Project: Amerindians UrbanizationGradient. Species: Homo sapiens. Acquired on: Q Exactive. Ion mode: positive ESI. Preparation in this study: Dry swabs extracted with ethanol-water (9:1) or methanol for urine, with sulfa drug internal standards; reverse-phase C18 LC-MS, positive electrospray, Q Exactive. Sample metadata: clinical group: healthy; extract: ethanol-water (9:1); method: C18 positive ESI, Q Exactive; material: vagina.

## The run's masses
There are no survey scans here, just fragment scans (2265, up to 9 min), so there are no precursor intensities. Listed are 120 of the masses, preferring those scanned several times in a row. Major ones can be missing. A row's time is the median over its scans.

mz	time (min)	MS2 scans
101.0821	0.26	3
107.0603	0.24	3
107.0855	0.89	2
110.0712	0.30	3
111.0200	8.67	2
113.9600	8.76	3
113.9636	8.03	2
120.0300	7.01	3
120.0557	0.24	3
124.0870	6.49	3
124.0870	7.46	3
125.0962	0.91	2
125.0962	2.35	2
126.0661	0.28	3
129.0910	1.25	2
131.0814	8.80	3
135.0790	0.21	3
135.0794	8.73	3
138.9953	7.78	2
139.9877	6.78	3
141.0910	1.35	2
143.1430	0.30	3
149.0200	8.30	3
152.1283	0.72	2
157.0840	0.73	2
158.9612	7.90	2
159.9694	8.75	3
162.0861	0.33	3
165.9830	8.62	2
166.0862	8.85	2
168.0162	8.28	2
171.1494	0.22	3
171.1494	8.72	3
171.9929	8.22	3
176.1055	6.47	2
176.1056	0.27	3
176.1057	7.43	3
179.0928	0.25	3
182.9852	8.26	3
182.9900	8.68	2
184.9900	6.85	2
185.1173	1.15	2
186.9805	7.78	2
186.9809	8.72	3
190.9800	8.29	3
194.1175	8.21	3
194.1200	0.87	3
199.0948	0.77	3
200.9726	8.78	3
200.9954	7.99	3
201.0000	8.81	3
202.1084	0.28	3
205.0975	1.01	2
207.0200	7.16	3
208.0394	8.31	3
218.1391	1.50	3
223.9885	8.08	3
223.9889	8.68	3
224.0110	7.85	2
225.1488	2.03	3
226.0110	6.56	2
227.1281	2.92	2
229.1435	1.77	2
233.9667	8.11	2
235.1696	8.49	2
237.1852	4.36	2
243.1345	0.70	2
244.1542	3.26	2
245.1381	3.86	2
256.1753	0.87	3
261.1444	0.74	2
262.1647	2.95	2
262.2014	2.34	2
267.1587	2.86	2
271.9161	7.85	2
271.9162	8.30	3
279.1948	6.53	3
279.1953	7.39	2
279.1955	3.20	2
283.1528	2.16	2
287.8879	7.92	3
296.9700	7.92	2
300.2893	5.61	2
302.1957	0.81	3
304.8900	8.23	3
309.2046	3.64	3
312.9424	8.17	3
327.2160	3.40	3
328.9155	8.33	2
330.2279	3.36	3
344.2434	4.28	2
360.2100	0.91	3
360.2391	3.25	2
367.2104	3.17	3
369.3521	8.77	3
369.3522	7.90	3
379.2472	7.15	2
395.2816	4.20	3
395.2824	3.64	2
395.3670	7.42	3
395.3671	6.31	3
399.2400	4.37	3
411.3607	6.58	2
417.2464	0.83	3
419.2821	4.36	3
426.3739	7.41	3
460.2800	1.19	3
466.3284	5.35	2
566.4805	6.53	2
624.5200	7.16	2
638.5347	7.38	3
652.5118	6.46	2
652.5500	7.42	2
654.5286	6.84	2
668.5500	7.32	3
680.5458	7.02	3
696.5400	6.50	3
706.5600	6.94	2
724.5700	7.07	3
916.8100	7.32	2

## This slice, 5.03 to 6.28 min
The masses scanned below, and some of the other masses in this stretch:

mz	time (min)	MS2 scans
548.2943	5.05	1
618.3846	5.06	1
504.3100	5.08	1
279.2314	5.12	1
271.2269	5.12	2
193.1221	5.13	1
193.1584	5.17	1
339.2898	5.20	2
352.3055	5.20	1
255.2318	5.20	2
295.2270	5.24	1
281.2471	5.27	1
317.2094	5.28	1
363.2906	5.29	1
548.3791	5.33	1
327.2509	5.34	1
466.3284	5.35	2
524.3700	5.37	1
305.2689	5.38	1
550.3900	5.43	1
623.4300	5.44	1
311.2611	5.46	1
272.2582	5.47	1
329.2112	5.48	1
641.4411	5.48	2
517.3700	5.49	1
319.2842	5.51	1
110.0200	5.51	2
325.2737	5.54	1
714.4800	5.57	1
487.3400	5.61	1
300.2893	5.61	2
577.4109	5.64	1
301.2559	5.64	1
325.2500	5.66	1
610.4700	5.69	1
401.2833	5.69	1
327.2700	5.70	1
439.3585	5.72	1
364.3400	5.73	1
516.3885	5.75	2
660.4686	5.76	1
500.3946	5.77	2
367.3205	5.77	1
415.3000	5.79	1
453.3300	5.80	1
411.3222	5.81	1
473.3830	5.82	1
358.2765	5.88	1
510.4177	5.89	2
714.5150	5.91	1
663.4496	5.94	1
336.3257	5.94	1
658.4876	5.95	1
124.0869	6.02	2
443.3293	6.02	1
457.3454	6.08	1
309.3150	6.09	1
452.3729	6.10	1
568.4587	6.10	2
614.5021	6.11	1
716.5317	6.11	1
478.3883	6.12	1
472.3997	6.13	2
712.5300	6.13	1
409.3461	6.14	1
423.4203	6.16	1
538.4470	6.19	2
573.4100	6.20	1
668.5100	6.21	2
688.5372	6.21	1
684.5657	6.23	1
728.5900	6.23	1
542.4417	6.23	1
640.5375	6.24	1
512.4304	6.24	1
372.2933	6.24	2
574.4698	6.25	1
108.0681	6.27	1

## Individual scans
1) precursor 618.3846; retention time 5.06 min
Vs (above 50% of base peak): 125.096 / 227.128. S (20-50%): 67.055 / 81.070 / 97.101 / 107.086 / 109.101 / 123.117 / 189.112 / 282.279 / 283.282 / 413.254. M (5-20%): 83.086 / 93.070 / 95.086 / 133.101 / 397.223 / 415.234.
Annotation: Composition C31H56NO11+; not identified further. Estimated probability 0.98.
Peak formulas, by exact mass:
- m/z 67.055 C5H7+
- m/z 81.070 C6H9+
- m/z 83.086 C6H11+
- m/z 93.070 C7H9+
- m/z 95.086 C7H11+
- m/z 97.101 C7H13+
- m/z 107.086 C8H11+
- m/z 109.101 C8H13+
- m/z 123.117 C9H15+
- m/z 189.112 C9H17O4+
- m/z 227.128 C12H19O4+
- m/z 282.279 C18H36NO+
- m/z 397.223 C21H33O7+
- m/z 413.254 C22H37O7+
- m/z 415.234 C21H35O8+

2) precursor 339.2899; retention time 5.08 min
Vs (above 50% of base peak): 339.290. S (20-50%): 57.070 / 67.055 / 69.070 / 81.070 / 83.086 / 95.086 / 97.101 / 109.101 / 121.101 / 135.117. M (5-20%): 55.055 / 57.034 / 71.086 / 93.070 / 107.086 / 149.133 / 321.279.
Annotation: Composition C21H39O3+; not identified further. Estimated probability 1.00. Likely class: Glycerolipids. Possibly formed in the source.
Peak formulas, by exact mass:
- m/z 55.055 C4H7+
- m/z 57.034 C3H5O+
- m/z 57.070 C4H9+
- m/z 67.055 C5H7+
- m/z 69.070 C5H9+
- m/z 71.086 C5H11+
- m/z 81.070 C6H9+
- m/z 83.086 C6H11+
- m/z 93.070 C7H9+
- m/z 95.086 C7H11+
- m/z 97.101 C7H13+
- m/z 107.086 C8H11+
- m/z 109.101 C8H13+
- m/z 135.117 C10H15+
- m/z 149.133 C11H17+ (loss of C10H22O3)
- m/z 321.279 C21H37O2+ (loss of H2O)
- m/z 339.290 C21H39O3+ (precursor)

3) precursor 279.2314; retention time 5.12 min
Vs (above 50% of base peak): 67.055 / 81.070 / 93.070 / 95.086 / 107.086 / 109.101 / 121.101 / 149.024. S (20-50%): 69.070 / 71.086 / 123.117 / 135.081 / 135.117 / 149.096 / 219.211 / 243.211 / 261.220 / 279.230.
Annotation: Composition C18H31O2+; not identified further. Estimated probability 1.00. Likely class: Fatty Acyls.
Peak formulas, by exact mass:
- m/z 67.055 C5H7+
- m/z 69.070 C5H9+
- m/z 71.086 C5H11+
- m/z 81.070 C6H9+ (loss of C12H22O2)
- m/z 93.070 C7H9+ (loss of C11H22O2)
- m/z 95.086 C7H11+ (loss of C11H20O2)
- m/z 107.086 C8H11+ (loss of C10H20O2)
- m/z 109.101 C8H13+ (loss of C10H18O2)
- m/z 123.117 C9H15+ (loss of C9H16O2)
- m/z 135.081 C9H11O+ (loss of C9H20O)
- m/z 135.117 C10H15+ (loss of C8H16O2)
- m/z 149.096 C10H13O+ (loss of C8H18O)
- m/z 219.211 C16H27+ (loss of C2H4O2)
- m/z 243.211 C18H27+ (loss of 2 H2O)
- m/z 279.230 C18H31O2+ (precursor)

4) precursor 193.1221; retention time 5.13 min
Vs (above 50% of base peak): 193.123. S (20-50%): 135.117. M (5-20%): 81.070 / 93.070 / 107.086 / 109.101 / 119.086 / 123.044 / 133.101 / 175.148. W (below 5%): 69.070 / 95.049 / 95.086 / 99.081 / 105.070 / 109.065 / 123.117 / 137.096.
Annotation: Composition C12H17O2+; not identified further. Estimated probability 1.00.
Peak formulas, by exact mass:
- m/z 69.070 C5H9+ (loss of C7H8O2)
- m/z 81.070 C6H9+ (loss of C6H8O2)
- m/z 93.070 C7H9+ (loss of C5H8O2)
- m/z 95.049 C6H7O+ (loss of C6H10O)
- m/z 95.086 C7H11+ (loss of C5H6O2)
- m/z 99.081 C6H11O+ (loss of C6H6O)
- m/z 105.070 C8H9+ (loss of C4H8O2)
- m/z 107.086 C8H11+ (loss of C4H6O2)
- m/z 109.065 C7H9O+ (loss of C5H8O)
- m/z 109.101 C8H13+ (loss of C4H4O2)
- m/z 119.086 C9H11+ (loss of C3H6O2)
- m/z 123.044 C7H7O2+ (loss of C5H10)
- m/z 123.117 C9H15+ (loss of C3H2O2)
- m/z 135.117 C10H15+ (loss of C2H2O2)
- m/z 137.096 C9H13O+ (loss of C3H4O)
- m/z 193.123 C12H17O2+ (precursor)

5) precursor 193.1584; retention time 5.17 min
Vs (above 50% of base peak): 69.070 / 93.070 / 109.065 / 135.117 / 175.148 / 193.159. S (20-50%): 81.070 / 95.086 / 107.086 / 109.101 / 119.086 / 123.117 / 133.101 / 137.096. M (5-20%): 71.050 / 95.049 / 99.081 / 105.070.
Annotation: Composition C13H21O+; not identified further. Estimated probability 1.00.
Peak formulas, by exact mass:
- m/z 69.070 C5H9+ (loss of C8H12O)
- m/z 71.050 C4H7O+ (loss of C9H14)
- m/z 81.070 C6H9+ (loss of C7H12O)
- m/z 93.070 C7H9+ (loss of C6H12O)
- m/z 95.049 C6H7O+ (loss of C7H14)
- m/z 95.086 C7H11+ (loss of C6H10O)
- m/z 99.081 C6H11O+ (loss of C7H10)
- m/z 105.070 C8H9+ (loss of C5H12O)
- m/z 107.086 C8H11+ (loss of C5H10O)
- m/z 109.065 C7H9O+ (loss of C6H12)
- m/z 109.101 C8H13+ (loss of C5H8O)
- m/z 119.086 C9H11+ (loss of C4H10O)
- m/z 123.117 C9H15+ (loss of C4H6O)
- m/z 135.117 C10H15+ (loss of C3H6O)
- m/z 137.096 C9H13O+ (loss of C4H8)
- m/z 175.148 C13H19+ (loss of H2O)
- m/z 193.159 C13H21O+ (precursor)
Ranked candidates for C13H20O [M+H]+:
- Ionone, CC(=O)C=CC1C(C)=CCCC1(C)C: 0.39
- pseudoionone, CC(=O)C=CC=C(C)CCC=C(C)C: 0.10
- 7-methyl-4-propan-2-yl-1,3,3a,4,5,7a-hexahydroinden-2-one, CC1=CCC(C(C)C)C2CC(=O)CC12: 0.04
- something else: 0.47

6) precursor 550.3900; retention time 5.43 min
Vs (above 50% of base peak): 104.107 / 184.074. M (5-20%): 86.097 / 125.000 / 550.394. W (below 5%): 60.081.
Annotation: Lipid: LPC 20:1 (C28H56NO7P, [M+H]+).
Peak formulas, by exact mass:
- m/z 60.081 C3H10N+
- m/z 86.097 C5H12N+
- m/z 104.107 C5H14NO+
- m/z 125.000 C2H6O4P+
- m/z 184.074 C5H15NO4P+
- m/z 550.394 C28H57NO7P+ (precursor)

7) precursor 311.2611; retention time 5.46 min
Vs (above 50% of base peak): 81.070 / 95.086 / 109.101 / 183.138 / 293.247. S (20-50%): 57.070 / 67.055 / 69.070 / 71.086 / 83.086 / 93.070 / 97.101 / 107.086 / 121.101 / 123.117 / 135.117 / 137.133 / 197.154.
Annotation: By mass alone: 109.101 C8H13+, 107.086 C8H11+, 97.101 C7H13+, 95.086 C7H11+, 93.070 C7H9+, 83.086 C6H11+, 81.070 C6H9+, 71.086 C5H11+, 69.070 C5H9+, 67.055 C5H7+, 57.070 C4H9+. Formula: undetermined. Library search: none.

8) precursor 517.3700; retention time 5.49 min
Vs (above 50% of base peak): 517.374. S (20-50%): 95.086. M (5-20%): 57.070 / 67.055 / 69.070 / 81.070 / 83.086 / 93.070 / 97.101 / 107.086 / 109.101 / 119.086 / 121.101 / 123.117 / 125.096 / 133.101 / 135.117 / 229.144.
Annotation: Likely formula C26H54O8 ([M+Na]+, ion C26H54NaO8+). Estimated probability 0.92. Likely class: Organooxygen compounds. Another ion of the same compound would help confirm this.
Peak formulas, by exact mass:
- m/z 57.070 C4H9+
- m/z 67.055 C5H7+
- m/z 69.070 C5H9+
- m/z 81.070 C6H9+
- m/z 83.086 C6H11+
- m/z 93.070 C7H9+
- m/z 95.086 C7H11+
- m/z 97.101 C7H13+
- m/z 107.086 C8H11+
- m/z 109.101 C8H13+
- m/z 119.086 C9H11+
- m/z 123.117 C9H15+
- m/z 135.117 C10H15+
- m/z 229.144 C12H21O4+
- m/z 517.374 C26H54NaO8+ (precursor)

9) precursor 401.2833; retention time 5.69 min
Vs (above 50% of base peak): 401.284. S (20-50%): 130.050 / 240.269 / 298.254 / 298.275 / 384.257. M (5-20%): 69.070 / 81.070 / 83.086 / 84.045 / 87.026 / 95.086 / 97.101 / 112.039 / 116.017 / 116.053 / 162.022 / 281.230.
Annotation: Likely formula C21H40N2O3S ([M+H]+, ion C21H41N2O3S+). Estimated probability 0.88. Likely class: Carboxylic acids and derivatives.
Peak formulas, by exact mass:
- m/z 69.070 C5H9+
- m/z 81.070 C6H9+
- m/z 83.086 C6H11+
- m/z 84.045 C4H6NO+
- m/z 87.026 C4H7S+
- m/z 95.086 C7H11+
- m/z 97.101 C7H13+
- m/z 112.039 C5H6NO2+
- m/z 116.017 C4H6NOS+
- m/z 116.053 C5H10NS+
- m/z 130.050 C5H8NO3+
- m/z 162.022 C5H8NO3S+
- m/z 240.269 C16H34N+ (loss of C5H7NO3S)
- m/z 281.230 C18H33S+ (loss of C3H8N2O3)
- m/z 298.254 C21H32N+
- m/z 298.275 C18H36NO2+ (loss of C3H5NOS)
- m/z 384.257 C21H38NO3S+ (loss of NH3)
- m/z 401.284 C21H41N2O3S+ (precursor)
Ranked candidates for C21H40N2O3S [M+H]+:
- CCCCCCCCCCCCCCCC1NC(C(=O)NCC(=O)O)CS1 (in silico): 0.19
- something else: 0.81

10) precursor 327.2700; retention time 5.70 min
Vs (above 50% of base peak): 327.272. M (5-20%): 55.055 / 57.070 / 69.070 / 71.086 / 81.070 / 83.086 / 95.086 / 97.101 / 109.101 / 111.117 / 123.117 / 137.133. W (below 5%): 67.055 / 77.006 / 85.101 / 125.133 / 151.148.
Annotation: By mass alone: 151.148 C11H19+, 137.133 C10H17+, 125.133 C9H17+, 123.117 C9H15+, 111.117 C8H15+, 109.101 C8H13+, 97.101 C7H13+, 95.086 C7H11+, 85.101 C6H13+, 83.086 C6H11+, 81.070 C6H9+, 71.086 C5H11+, 69.070 C5H9+, 67.055 C5H7+, 57.070 C4H9+, 55.055 C4H7+. Ranked ion formulas (unconfirmed): C23H35O+, score 0.27. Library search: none.

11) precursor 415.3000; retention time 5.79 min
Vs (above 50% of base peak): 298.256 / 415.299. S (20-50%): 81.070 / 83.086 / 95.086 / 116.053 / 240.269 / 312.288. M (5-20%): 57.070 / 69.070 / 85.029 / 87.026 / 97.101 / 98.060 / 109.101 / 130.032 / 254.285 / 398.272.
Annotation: Likely formula C22H42N2O3S ([M+H]+, ion C22H43N2O3S+). Estimated probability 0.93. Likely class: Carboxylic acids and derivatives.
Peak formulas, by exact mass:
- m/z 57.070 C4H9+
- m/z 69.070 C5H9+
- m/z 81.070 C6H9+
- m/z 83.086 C6H11+
- m/z 85.029 C4H5O2+
- m/z 87.026 C4H7S+
- m/z 95.086 C7H11+
- m/z 97.101 C7H13+
- m/z 98.060 C5H8NO+
- m/z 109.101 C8H13+
- m/z 116.053 C5H10NS+
- m/z 130.032 C5H8NOS+
- m/z 240.269 C16H34N+ (loss of C6H9NO3S)
- m/z 254.285 C17H36N+ (loss of C5H7NO3S)
- m/z 298.256 C18H36NS+ (loss of C4H7NO3)
- m/z 398.272 C22H40NO3S+ (loss of NH3)
- m/z 415.299 C22H43N2O3S+ (precursor)
Ranked candidates for C22H42N2O3S [M+H]+:
- CCCCCCCCCCCCCCCC1NC(C(=O)NC(C)C(=O)O)CS1 (in silico): 0.17
- something else: 0.83

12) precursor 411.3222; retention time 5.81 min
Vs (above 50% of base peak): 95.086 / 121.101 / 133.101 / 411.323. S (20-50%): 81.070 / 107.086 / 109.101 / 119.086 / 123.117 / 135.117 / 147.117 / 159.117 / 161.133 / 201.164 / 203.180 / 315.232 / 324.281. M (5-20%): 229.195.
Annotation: Formula only (level 4): ion C23H43N2O4+; adduct uncertain.
Peak formulas, by exact mass:
- m/z 81.070 C6H9+
- m/z 95.086 C7H11+
- m/z 107.086 C8H11+
- m/z 109.101 C8H13+
- m/z 119.086 C9H11+
- m/z 123.117 C9H15+
- m/z 135.117 C10H15+
- m/z 147.117 C11H15+
- m/z 159.117 C12H15+
- m/z 161.133 C12H17+
- m/z 201.164 C15H21+
- m/z 203.180 C15H23+
- m/z 315.232 C21H31O2+
- m/z 411.323 C23H43N2O4+ (precursor)

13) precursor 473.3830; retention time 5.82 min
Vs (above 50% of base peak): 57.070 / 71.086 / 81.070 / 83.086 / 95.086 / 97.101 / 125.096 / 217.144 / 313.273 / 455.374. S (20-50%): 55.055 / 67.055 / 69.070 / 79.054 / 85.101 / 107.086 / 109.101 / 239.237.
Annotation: Composition C27H53O6+; not identified further. Another ion of the same compound would help confirm this. Estimated probability 0.95.
Peak formulas, by exact mass:
- m/z 55.055 C4H7+
- m/z 57.070 C4H9+
- m/z 67.055 C5H7+
- m/z 69.070 C5H9+
- m/z 71.086 C5H11+
- m/z 79.054 C6H7+
- m/z 81.070 C6H9+
- m/z 83.086 C6H11+
- m/z 85.101 C6H13+
- m/z 95.086 C7H11+
- m/z 97.101 C7H13+
- m/z 107.086 C8H11+
- m/z 109.101 C8H13+
- m/z 217.144 C11H21O4+
- m/z 239.237 C16H31O+
- m/z 313.273 C19H37O3+ (loss of C8H16O3)
- m/z 455.374 C27H51O5+ (loss of H2O)

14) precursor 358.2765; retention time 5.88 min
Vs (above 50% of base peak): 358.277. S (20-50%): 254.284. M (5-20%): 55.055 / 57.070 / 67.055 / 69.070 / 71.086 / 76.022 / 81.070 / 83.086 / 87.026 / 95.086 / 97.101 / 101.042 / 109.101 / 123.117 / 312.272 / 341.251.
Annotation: Likely formula C20H39NO2S ([M+H]+, ion C20H40NO2S+). Estimated probability 0.93. Likely class: Carboxylic acids and derivatives.
Peak formulas, by exact mass:
- m/z 55.055 C4H7+
- m/z 57.070 C4H9+
- m/z 67.055 C5H7+
- m/z 69.070 C5H9+
- m/z 71.086 C5H11+
- m/z 76.022 C2H6NS+
- m/z 81.070 C6H9+
- m/z 83.086 C6H11+
- m/z 87.026 C4H7S+
- m/z 95.086 C7H11+
- m/z 97.101 C7H13+
- m/z 101.042 C5H9S+
- m/z 109.101 C8H13+
- m/z 123.117 C9H15+
- m/z 254.284 C17H36N+ (loss of C3H4O2S)
- m/z 312.272 C19H38NS+ (loss of CH2O2)
- m/z 341.251 C20H37O2S+ (loss of NH3)
- m/z 358.277 C20H40NO2S+ (precursor)
Ranked candidates for C20H39NO2S [M+H]+:
- CCCCCCCCCCCCCCCCC1NC(C(=O)O)CS1 (in silico): 0.23
- something else: 0.77

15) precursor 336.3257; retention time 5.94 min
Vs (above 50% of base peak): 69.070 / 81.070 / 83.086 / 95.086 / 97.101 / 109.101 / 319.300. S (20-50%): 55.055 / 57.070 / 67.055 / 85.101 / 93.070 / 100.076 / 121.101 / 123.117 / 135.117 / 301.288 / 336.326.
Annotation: Likely formula C22H41NO ([M+H]+, ion C22H42NO+). Estimated probability 0.93.
Peak formulas, by exact mass:
- m/z 55.055 C4H7+
- m/z 57.070 C4H9+
- m/z 67.055 C5H7+
- m/z 69.070 C5H9+
- m/z 81.070 C6H9+
- m/z 83.086 C6H11+
- m/z 85.101 C6H13+
- m/z 93.070 C7H9+
- m/z 95.086 C7H11+
- m/z 97.101 C7H13+
- m/z 100.076 C5H10NO+
- m/z 109.101 C8H13+
- m/z 123.117 C9H15+
- m/z 135.117 C10H15+
- m/z 301.288 C22H37+ (loss of H2O + NH3)
- m/z 319.300 C22H39O+ (loss of NH3)
- m/z 336.326 C22H42NO+ (precursor)

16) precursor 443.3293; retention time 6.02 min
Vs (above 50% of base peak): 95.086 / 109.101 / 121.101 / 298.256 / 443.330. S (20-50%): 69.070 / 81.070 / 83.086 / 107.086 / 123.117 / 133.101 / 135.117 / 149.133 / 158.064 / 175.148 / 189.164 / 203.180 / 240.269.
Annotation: Likely formula C24H46N2O3S ([M+H]+, ion C24H47N2O3S+). This scan alone may not settle the call. Estimated probability 0.83.
Peak formulas, by exact mass:
- m/z 69.070 C5H9+
- m/z 81.070 C6H9+
- m/z 83.086 C6H11+
- m/z 95.086 C7H11+
- m/z 107.086 C8H11+
- m/z 109.101 C8H13+
- m/z 123.117 C9H15+
- m/z 135.117 C10H15+
- m/z 149.133 C11H17+
- m/z 158.064 C7H12NOS+
- m/z 175.148 C13H19+
- m/z 189.164 C14H21+
- m/z 203.180 C15H23+
- m/z 240.269 C16H34N+
- m/z 298.256 C18H36NS+ (loss of C6H11NO3)
- m/z 443.330 C24H47N2O3S+ (precursor)
Ranked candidates for C24H46N2O3S [M+H]+:
- CCCCCCCCCCCCCCCC1NC(C(=O)NC(C(=O)O)C(C)C)CS1 (in silico): 0.13
- something else: 0.87

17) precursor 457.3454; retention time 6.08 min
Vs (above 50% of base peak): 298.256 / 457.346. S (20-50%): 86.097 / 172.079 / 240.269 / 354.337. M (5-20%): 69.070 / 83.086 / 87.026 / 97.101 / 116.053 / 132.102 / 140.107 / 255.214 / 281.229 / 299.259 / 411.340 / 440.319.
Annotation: Likely formula C25H48N2O3S ([M+H]+, ion C25H49N2O3S+). Estimated probability 0.90. Likely class: Carboxylic acids and derivatives.
Peak formulas, by exact mass:
- m/z 69.070 C5H9+
- m/z 83.086 C6H11+
- m/z 86.097 C5H12N+
- m/z 87.026 C4H7S+
- m/z 97.101 C7H13+
- m/z 116.053 C5H10NS+
- m/z 132.102 C6H14NO2+
- m/z 140.107 C8H14NO+
- m/z 172.079 C8H14NOS+
- m/z 240.269 C16H34N+
- m/z 255.214 C16H31S+
- m/z 281.229 C18H33S+ (loss of C7H16N2O3)
- m/z 298.256 C18H36NS+ (loss of C7H13NO3)
- m/z 354.337 C22H44NO2+ (loss of C3H5NOS)
- m/z 411.340 C24H47N2OS+ (loss of CH2O2)
- m/z 440.319 C25H46NO3S+ (loss of NH3)
- m/z 457.346 C25H49N2O3S+ (precursor)

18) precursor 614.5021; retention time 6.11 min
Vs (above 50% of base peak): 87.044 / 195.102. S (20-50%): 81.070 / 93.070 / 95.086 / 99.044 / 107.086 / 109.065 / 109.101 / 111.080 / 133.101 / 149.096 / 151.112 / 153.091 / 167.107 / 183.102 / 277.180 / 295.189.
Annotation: By mass alone: 109.101 C8H13+, 107.086 C8H11+, 99.044 C5H7O2+, 95.086 C7H11+, 93.070 C7H9+, 87.044 C4H7O2+, 81.070 C6H9+. Ranked ion formulas (unconfirmed): C35H68NO7+, score 0.28. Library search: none.

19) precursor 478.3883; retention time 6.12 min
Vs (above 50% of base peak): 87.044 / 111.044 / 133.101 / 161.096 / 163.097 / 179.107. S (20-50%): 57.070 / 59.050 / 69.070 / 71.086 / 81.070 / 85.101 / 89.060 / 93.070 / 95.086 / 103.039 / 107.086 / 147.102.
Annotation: Composition C29H52NO4+; not identified further. Estimated probability 0.99.
Peak formulas, by exact mass:
- m/z 57.070 C4H9+
- m/z 59.050 C3H7O+
- m/z 69.070 C5H9+
- m/z 71.086 C5H11+
- m/z 81.070 C6H9+
- m/z 85.101 C6H13+
- m/z 87.044 C4H7O2+
- m/z 93.070 C7H9+
- m/z 95.086 C7H11+
- m/z 103.039 C4H7O3+
- m/z 107.086 C8H11+
- m/z 111.044 C6H7O2+
- m/z 147.102 C7H15O3+
- m/z 161.096 C11H13O+
- m/z 163.097 C7H15O4+
- m/z 179.107 C11H15O2+

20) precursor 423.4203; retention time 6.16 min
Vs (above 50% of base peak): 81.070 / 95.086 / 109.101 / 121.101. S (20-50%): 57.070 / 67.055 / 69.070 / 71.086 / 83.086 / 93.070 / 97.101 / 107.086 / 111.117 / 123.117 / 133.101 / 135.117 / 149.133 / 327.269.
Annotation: Likely formula C28H54O2 ([M+H]+, ion C28H55O2+). Estimated probability 0.87.
Peak formulas, by exact mass:
- m/z 57.070 C4H9+
- m/z 67.055 C5H7+
- m/z 69.070 C5H9+
- m/z 71.086 C5H11+
- m/z 81.070 C6H9+
- m/z 83.086 C6H11+
- m/z 93.070 C7H9+
- m/z 95.086 C7H11+
- m/z 97.101 C7H13+
- m/z 107.086 C8H11+
- m/z 109.101 C8H13+
- m/z 111.117 C8H15+
- m/z 123.117 C9H15+
- m/z 135.117 C10H15+
- m/z 149.133 C11H17+

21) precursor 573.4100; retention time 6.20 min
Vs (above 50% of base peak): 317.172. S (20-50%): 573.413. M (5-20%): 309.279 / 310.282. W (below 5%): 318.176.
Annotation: Likely formula C33H58O6 ([M+Na]+, ion C33H58NaO6+). This scan alone may not settle the call. Estimated probability 0.76.
Peak formulas, by exact mass:
- m/z 309.279 C20H37O2+
- m/z 317.172 C17H26NaO4+
- m/z 573.413 C33H58NaO6+ (precursor)

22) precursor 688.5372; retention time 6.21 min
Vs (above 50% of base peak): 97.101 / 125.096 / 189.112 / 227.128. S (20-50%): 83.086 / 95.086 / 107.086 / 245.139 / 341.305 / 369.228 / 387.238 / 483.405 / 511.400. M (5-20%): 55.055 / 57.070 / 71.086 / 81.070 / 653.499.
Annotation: Best ion formula, uncertain: C38H74NO9+.
Peak formulas, by exact mass:
- m/z 55.055 C4H7+
- m/z 57.070 C4H9+
- m/z 71.086 C5H11+
- m/z 81.070 C6H9+
- m/z 83.086 C6H11+
- m/z 95.086 C7H11+
- m/z 97.101 C7H13+
- m/z 107.086 C8H11+
- m/z 189.112 C9H17O4+
- m/z 227.128 C12H19O4+
- m/z 245.139 C12H21O5+
- m/z 341.305 C21H41O3+
- m/z 369.228 C20H33O6+
- m/z 387.238 C20H35O7+
- m/z 483.405 C29H55O5+
- m/z 511.400 C30H55O6+ (loss of C8H19NO3)
- m/z 653.499 C38H69O8+ (loss of H2O + NH3)

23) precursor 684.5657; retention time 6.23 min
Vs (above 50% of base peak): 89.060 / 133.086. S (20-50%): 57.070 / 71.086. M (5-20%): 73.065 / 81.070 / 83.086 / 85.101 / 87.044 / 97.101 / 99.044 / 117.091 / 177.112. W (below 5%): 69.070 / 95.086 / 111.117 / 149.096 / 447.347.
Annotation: Tentatively CCCCCCCCCCCCCCCCCCOCCOCCOCCOCCOCCOCCOCCOCCOCCO or a related isomer (C36H74O10, [M+NH4]+). Estimated probability 0.54. Likely class: Organooxygen compounds.
Peak formulas, by exact mass:
- m/z 57.070 C4H9+
- m/z 69.070 C5H9+
- m/z 71.086 C5H11+
- m/z 73.065 C4H9O+
- m/z 81.070 C6H9+
- m/z 83.086 C6H11+
- m/z 85.101 C6H13+
- m/z 87.044 C4H7O2+
- m/z 95.086 C7H11+
- m/z 97.101 C7H13+
- m/z 99.044 C5H7O2+
- m/z 111.117 C8H15+
- m/z 117.091 C6H13O2+
- m/z 149.096 C10H13O+

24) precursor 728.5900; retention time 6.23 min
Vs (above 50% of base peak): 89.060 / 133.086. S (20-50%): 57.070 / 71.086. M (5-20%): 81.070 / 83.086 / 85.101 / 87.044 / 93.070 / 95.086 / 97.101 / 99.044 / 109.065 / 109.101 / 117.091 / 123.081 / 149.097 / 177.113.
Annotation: Likely formula C38H78O11 ([M+NH4]+, ion C38H82NO11+). This scan alone may not settle the call. Estimated probability 0.75.
Peak formulas, by exact mass:
- m/z 57.070 C4H9+
- m/z 71.086 C5H11+
- m/z 81.070 C6H9+
- m/z 83.086 C6H11+
- m/z 85.101 C6H13+
- m/z 87.044 C4H7O2+
- m/z 93.070 C7H9+
- m/z 95.086 C7H11+
- m/z 97.101 C7H13+
- m/z 99.044 C5H7O2+
- m/z 109.065 C7H9O+
- m/z 109.101 C8H13+
- m/z 117.091 C6H13O2+
- m/z 149.097 C10H13O+
Ranked candidates for C38H78O11 [M+NH4]+:
- CCCCCCCCCCCCCOCC(C)OCC(C)OCC(C)OCC(C)OCC(C)OCCOCCOCCOCCOCCO: 0.17
- CCCCCCCCCCCCOCC(C)OCC(C)OCC(C)OCC(C)OCC(C)OCC(C)OCCOCCOCCOCCO: 0.06
- CCCCCCCCCCCCCCOCC(C)OCC(C)OCC(C)OCC(C)OCCOCCOCCOCCOCCOCCO: 0.03
- something else: 0.74

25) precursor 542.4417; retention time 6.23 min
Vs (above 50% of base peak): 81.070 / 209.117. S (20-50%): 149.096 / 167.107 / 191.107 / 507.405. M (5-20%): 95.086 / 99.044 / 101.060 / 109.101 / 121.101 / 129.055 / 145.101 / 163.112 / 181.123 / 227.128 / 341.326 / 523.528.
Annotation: Likely formula C31H56O6 ([M+NH4]+, ion C31H60NO6+). This scan alone may not settle the call. Estimated probability 0.77.
Peak formulas, by exact mass:
- m/z 81.070 C6H9+
- m/z 95.086 C7H11+
- m/z 99.044 C5H7O2+
- m/z 101.060 C5H9O2+
- m/z 109.101 C8H13+
- m/z 129.055 C6H9O3+
- m/z 145.101 C11H13+
- m/z 149.096 C10H13O+
- m/z 163.112 C11H15O+
- m/z 167.107 C10H15O2+
- m/z 181.123 C11H17O2+
- m/z 191.107 C12H15O2+
- m/z 209.117 C12H17O3+
- m/z 227.128 C12H19O4+
- m/z 507.405 C31H55O5+ (loss of H2O + NH3)

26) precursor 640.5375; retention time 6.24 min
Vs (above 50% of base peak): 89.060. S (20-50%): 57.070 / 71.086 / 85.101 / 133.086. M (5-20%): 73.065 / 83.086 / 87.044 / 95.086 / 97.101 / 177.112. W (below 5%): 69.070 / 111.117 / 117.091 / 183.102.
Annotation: Tentatively CCCCCCCCCCCCCCCCCCOCCOCCOCCOCCOCCOCCOCCOCCO or a related isomer (C34H70O9, [M+NH4]+). Estimated probability 0.60. Likely class: Organooxygen compounds.
Peak formulas, by exact mass:
- m/z 57.070 C4H9+
- m/z 69.070 C5H9+
- m/z 71.086 C5H11+
- m/z 73.065 C4H9O+
- m/z 83.086 C6H11+
- m/z 85.101 C6H13+
- m/z 87.044 C4H7O2+
- m/z 95.086 C7H11+
- m/z 97.101 C7H13+
- m/z 111.117 C8H15+
- m/z 117.091 C6H13O2+
- m/z 183.102 C10H15O3+

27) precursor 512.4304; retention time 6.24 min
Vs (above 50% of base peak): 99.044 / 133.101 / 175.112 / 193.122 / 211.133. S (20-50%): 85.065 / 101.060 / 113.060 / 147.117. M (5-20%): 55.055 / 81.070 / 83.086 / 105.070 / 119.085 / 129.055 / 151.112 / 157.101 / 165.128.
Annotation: Likely formula C30H54O5 ([M+NH4]+, ion C30H58NO5+). Estimated probability 0.78.
Peak formulas, by exact mass:
- m/z 55.055 C4H7+
- m/z 81.070 C6H9+
- m/z 83.086 C6H11+
- m/z 85.065 C5H9O+
- m/z 99.044 C5H7O2+
- m/z 101.060 C5H9O2+
- m/z 105.070 C8H9+
- m/z 113.060 C6H9O2+
- m/z 119.085 C9H11+
- m/z 129.055 C6H9O3+
- m/z 147.117 C11H15+
- m/z 151.112 C10H15O+
- m/z 157.101 C12H13+
- m/z 165.128 C11H17O+
- m/z 175.112 C12H15O+
- m/z 193.122 C12H17O2+
- m/z 211.133 C12H19O3+

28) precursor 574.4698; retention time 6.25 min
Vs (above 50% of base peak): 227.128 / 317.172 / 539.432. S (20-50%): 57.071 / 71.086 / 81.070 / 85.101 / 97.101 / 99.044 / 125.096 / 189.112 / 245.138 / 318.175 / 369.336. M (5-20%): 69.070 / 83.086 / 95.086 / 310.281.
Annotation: Composition C32H64NO7+; not identified further. Estimated probability 0.93. Likely class: Glycerolipids. This scan alone may not settle the call.
Peak formulas, by exact mass:
- m/z 57.071 C4H9+
- m/z 69.070 C5H9+
- m/z 71.086 C5H11+
- m/z 81.070 C6H9+
- m/z 83.086 C6H11+
- m/z 85.101 C6H13+
- m/z 95.086 C7H11+
- m/z 97.101 C7H13+
- m/z 99.044 C5H7O2+
- m/z 189.112 C9H17O4+
- m/z 227.128 C12H19O4+
- m/z 245.138 C12H21O5+
- m/z 369.336 C23H45O3+
- m/z 539.432 C32H59O6+ (loss of H2O + NH3)

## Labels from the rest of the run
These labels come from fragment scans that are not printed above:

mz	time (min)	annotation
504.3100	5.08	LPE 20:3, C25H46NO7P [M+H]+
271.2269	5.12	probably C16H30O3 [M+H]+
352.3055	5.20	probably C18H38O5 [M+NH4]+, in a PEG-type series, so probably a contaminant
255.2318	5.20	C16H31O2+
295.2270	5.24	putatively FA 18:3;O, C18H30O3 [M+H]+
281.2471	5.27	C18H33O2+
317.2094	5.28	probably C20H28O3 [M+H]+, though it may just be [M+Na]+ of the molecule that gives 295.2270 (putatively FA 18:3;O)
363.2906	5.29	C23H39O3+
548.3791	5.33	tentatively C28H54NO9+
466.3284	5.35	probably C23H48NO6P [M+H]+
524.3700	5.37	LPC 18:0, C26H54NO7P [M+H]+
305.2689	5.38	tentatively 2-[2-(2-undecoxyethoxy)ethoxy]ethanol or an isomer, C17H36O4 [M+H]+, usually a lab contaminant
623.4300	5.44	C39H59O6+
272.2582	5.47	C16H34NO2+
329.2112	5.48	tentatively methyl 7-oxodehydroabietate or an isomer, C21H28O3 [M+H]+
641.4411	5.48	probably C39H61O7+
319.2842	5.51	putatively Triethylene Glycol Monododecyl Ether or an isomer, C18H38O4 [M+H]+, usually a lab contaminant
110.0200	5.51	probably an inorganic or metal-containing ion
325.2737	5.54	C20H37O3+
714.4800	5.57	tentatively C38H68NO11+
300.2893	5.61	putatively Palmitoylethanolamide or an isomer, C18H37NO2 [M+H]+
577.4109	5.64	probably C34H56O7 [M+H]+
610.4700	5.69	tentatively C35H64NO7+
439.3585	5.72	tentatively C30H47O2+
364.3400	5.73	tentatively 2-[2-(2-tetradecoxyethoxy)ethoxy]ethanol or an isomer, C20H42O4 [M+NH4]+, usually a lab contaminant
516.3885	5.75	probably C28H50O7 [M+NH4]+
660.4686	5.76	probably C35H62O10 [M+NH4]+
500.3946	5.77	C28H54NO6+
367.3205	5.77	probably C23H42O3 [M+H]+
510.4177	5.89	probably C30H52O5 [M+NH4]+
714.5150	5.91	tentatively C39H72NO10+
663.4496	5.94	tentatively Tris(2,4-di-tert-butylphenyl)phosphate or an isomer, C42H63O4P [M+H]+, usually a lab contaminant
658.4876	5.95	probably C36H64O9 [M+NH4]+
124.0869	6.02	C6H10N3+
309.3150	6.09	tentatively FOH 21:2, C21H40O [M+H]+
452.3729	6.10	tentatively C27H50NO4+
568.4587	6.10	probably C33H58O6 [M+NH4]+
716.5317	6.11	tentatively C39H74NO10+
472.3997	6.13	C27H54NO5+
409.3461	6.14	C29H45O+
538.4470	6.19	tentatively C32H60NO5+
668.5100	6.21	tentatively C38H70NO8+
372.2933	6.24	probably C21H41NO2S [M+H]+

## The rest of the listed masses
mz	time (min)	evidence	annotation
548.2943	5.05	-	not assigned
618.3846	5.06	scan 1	C31H56NO11+
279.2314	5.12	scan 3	C18H31O2+
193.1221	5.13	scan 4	C12H17O2+
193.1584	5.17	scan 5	C13H21O+
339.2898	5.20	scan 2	C21H39O3+
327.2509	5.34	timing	probably [M+Na]+ of the molecule that gives 305.2689 (tentatively 2-[2-(2-undecoxyethoxy)ethoxy]ethanol or an isomer), usually a lab contaminant
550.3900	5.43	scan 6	LPC 20:1, C28H56NO7P [M+H]+
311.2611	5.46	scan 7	not assigned
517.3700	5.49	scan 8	probably C26H54O8 [M+Na]+
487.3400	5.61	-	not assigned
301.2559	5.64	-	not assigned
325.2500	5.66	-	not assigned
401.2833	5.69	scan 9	probably C21H40N2O3S [M+H]+
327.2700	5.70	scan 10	not assigned
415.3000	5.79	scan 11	probably C22H42N2O3S [M+H]+
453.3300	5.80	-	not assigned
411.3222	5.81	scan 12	C23H43N2O4+
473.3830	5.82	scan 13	probably C27H53O6+
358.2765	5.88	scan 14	probably C20H39NO2S [M+H]+
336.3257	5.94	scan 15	probably C22H41NO [M+H]+
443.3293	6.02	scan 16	probably C24H46N2O3S [M+H]+
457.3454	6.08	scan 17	probably C25H48N2O3S [M+H]+
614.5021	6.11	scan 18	not assigned
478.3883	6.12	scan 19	C29H52NO4+
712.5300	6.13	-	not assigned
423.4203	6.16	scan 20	probably C28H54O2 [M+H]+
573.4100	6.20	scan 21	probably C33H58O6 [M+Na]+
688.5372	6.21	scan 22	tentatively C38H74NO9+
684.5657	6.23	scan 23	tentatively CCCCCCCCCCCCCCCCCCOCCOCCOCCOCCOCCOCCOCCOCCOCCO or an isomer, C36H74O10 [M+NH4]+, usually a lab contaminant
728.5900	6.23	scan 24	probably C38H78O11 [M+NH4]+
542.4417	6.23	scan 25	probably C31H56O6 [M+NH4]+
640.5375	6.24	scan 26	tentatively CCCCCCCCCCCCCCCCCCOCCOCCOCCOCCOCCOCCOCCOCCO or an isomer, C34H70O9 [M+NH4]+, usually a lab contaminant
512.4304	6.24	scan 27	probably C30H54O5 [M+NH4]+
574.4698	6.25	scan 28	probably C32H64NO7+
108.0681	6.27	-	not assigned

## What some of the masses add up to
- At 5.38 min, 2 masses probably come from one molecule, tentatively 2-[2-(2-undecoxyethoxy)ethoxy]ethanol or an isomer (C17H36O4), usually a lab contaminant: 305.2689 [M+H]+ and 327.2509 [M+Na]+.